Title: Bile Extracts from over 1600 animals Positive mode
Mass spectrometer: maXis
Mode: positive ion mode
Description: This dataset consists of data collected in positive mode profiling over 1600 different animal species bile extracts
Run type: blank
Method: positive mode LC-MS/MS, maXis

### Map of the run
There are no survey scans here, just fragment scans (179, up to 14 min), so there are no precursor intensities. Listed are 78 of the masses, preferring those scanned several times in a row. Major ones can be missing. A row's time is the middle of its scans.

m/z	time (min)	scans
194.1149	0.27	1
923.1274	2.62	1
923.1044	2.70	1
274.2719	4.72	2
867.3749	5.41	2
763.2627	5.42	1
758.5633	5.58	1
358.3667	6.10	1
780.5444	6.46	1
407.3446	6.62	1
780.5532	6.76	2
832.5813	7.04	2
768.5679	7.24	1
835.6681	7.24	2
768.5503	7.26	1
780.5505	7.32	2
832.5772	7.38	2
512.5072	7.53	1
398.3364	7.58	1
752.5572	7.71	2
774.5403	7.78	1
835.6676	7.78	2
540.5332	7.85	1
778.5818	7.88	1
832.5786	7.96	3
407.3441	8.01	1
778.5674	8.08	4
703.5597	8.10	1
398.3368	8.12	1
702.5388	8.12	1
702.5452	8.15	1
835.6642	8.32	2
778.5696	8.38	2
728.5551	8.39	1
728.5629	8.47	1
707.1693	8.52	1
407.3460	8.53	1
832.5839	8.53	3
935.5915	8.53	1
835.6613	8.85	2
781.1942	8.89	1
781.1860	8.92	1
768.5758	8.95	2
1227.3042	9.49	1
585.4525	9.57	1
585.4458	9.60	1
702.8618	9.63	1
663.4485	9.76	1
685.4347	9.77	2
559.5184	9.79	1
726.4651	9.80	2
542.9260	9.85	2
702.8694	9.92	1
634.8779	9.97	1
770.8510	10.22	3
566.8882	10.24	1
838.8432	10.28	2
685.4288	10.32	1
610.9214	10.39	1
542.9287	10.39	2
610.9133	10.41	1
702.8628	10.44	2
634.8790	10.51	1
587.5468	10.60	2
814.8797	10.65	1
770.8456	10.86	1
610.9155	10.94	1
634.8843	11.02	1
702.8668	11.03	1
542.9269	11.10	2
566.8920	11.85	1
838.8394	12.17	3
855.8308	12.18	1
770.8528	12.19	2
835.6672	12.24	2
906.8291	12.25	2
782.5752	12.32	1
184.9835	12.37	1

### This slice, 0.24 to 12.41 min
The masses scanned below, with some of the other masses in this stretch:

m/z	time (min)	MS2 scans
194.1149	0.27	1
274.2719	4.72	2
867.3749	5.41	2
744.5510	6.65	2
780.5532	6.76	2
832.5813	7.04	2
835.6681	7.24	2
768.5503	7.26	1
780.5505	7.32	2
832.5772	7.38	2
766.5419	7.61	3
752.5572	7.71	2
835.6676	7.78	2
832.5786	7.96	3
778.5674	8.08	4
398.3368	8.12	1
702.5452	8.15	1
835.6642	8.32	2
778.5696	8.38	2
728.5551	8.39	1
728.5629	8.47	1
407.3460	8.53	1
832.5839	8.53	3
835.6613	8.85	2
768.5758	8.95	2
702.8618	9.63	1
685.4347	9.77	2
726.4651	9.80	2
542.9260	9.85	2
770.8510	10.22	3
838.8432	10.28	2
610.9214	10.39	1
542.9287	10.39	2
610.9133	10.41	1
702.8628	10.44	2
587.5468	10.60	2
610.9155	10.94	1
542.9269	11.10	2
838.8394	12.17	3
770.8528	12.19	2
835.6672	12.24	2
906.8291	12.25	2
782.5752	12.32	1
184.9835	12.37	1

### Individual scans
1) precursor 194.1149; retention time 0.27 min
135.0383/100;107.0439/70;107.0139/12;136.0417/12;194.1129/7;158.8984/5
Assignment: Ion formula probably C11H16NO2+. This scan alone may not settle the call. Much of the strong signal is not assigned to this ion.

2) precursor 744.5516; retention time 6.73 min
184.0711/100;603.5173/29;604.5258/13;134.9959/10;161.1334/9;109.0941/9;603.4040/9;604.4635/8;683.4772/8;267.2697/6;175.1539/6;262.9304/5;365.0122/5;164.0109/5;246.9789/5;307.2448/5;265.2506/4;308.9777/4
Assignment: Ion formula probably C41H79NO8P+.
Assigned peaks: 161.1334 C12H17+; 164.0109 C4H7NO4P+; 265.2506 C18H33O+; 267.2697 C18H35O+; 307.2448 C16H35O5+; 603.4040 C32H60O8P+; 604.4635 C33H67NO6P+

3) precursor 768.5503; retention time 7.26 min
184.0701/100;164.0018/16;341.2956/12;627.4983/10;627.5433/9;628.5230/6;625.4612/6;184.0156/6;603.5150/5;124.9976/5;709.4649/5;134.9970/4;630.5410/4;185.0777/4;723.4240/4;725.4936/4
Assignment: Composition C43H79NO8P+; not identified further.

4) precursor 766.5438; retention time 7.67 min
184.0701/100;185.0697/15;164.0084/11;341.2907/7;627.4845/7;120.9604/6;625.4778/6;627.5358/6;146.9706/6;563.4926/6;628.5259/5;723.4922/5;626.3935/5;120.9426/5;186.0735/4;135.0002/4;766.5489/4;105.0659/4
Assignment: Composition C43H77NO8P+; not identified further. This scan alone may not settle the call.

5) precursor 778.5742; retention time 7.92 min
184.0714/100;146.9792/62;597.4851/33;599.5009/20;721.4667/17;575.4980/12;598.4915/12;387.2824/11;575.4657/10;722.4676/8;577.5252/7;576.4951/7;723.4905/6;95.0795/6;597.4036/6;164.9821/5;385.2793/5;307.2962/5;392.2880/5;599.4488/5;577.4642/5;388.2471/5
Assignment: C45H81NO7P+; most likely C45H82NO8P as [M+H-H2O]+. No structure assigned.
Assigned peaks: 307.2962 C21H39O+; 392.2880 C20H43NO4P+; 599.5009 C39H67O4+

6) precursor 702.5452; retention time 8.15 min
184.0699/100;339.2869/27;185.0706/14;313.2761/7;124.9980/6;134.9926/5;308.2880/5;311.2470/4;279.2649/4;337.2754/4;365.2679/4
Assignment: Composition C39H77NO7P+; not identified further.

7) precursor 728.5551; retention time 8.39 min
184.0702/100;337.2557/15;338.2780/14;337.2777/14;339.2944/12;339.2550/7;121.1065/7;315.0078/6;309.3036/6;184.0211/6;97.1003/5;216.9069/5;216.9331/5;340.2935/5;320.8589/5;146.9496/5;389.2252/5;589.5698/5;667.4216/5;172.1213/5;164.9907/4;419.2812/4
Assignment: Ion formula probably C41H79NO7P+.

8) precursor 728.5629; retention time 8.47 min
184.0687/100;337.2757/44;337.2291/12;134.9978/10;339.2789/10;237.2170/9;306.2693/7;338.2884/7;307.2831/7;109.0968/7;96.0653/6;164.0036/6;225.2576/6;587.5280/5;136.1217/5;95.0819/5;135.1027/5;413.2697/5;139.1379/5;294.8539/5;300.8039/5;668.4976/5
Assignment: Composition C41H79NO7P+; not identified further. This scan alone may not settle the call. Much of the strong signal is not assigned to this ion.

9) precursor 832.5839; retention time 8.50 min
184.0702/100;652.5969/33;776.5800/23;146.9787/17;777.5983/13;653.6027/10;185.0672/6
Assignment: Ion formula probably C48H83NO8P+. This scan alone may not settle the call.

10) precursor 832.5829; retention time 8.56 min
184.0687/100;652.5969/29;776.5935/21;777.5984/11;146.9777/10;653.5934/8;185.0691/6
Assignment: Ion formula probably C48H83NO8P+. This scan alone may not settle the call. Much of the strong signal is not assigned to this ion.

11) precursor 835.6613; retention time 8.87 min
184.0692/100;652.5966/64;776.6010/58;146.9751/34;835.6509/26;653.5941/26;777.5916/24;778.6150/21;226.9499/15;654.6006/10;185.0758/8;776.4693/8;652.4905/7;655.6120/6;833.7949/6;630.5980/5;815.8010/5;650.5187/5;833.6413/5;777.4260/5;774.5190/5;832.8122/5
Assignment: Composition C47H93N2NaO6P+; not identified further. This scan alone may not settle the call.
Assigned peaks: 777.5916 C43H83N2NaO6P+ loss of C4H10

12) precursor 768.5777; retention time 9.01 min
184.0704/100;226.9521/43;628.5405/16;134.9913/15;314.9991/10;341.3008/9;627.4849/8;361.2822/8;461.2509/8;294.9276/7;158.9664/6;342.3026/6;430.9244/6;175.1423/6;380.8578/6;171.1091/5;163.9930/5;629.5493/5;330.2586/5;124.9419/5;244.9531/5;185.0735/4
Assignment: Ion formula probably C42H84NNaO7P+. This scan alone may not settle the call.
Assigned peaks: 342.3026 C20H40NO3+; 627.4849 C40H68O3P+

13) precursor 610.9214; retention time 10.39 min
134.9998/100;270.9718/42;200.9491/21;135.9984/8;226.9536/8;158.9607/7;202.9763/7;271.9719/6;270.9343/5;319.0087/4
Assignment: Reads as inorganic or metal-containing ion. This scan alone may not settle the call.

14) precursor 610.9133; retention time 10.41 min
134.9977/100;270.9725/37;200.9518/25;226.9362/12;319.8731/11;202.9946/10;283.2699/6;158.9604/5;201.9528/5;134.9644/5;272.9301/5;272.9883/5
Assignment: Reads as inorganic or metal-containing ion.

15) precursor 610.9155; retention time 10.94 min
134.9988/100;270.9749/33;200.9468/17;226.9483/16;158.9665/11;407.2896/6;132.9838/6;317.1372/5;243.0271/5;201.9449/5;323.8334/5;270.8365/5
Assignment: Reads as inorganic or metal-containing ion. This scan alone may not settle the call.

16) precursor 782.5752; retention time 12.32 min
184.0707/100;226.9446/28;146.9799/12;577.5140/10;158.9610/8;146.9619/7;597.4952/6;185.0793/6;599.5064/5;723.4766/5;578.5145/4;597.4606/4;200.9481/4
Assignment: Ion formula probably C44H81NO8P+. This scan alone may not settle the call.

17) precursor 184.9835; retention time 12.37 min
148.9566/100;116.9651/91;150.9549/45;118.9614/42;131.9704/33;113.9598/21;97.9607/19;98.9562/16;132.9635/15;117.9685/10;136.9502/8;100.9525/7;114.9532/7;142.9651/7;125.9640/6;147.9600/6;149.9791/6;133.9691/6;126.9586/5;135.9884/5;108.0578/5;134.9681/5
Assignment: Reads as inorganic or metal-containing ion.

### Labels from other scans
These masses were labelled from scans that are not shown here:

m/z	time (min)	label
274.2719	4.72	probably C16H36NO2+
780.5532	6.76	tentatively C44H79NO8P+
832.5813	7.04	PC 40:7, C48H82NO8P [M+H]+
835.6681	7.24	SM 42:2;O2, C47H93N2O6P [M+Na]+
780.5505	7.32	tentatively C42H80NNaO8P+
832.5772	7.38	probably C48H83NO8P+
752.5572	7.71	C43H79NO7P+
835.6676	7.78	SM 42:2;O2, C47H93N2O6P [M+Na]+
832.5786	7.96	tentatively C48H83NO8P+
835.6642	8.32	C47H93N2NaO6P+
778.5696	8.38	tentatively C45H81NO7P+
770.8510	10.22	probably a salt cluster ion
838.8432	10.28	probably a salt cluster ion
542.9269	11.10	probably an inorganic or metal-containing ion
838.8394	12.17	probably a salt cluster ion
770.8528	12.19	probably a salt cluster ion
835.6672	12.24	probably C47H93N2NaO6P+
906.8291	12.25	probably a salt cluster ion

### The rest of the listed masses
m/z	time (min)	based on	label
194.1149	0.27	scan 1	tentatively C11H16NO2+ (the spectrum may be mixed)
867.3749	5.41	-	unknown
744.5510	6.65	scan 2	tentatively C41H79NO8P+
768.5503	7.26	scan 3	probably C43H79NO8P+
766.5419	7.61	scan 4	probably C43H77NO8P+
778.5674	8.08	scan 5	probably C45H82NO8P [M+H-H2O]+
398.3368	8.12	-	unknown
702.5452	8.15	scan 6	probably C39H77NO7P+
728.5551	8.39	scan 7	tentatively C41H79NO7P+
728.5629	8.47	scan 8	probably C41H79NO7P+ (the spectrum may be mixed)
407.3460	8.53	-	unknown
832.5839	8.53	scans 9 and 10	tentatively C48H83NO8P+
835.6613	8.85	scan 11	probably C47H93N2NaO6P+
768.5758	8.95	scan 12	tentatively C42H84NNaO7P+
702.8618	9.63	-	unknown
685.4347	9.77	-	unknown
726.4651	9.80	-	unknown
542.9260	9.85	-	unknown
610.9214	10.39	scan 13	probably an inorganic or metal-containing ion
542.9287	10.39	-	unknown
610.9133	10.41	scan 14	probably an inorganic or metal-containing ion
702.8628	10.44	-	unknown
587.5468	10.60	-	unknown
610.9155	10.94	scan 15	probably an inorganic or metal-containing ion
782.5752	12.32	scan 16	tentatively C44H81NO8P+
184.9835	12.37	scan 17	probably an inorganic or metal-containing ion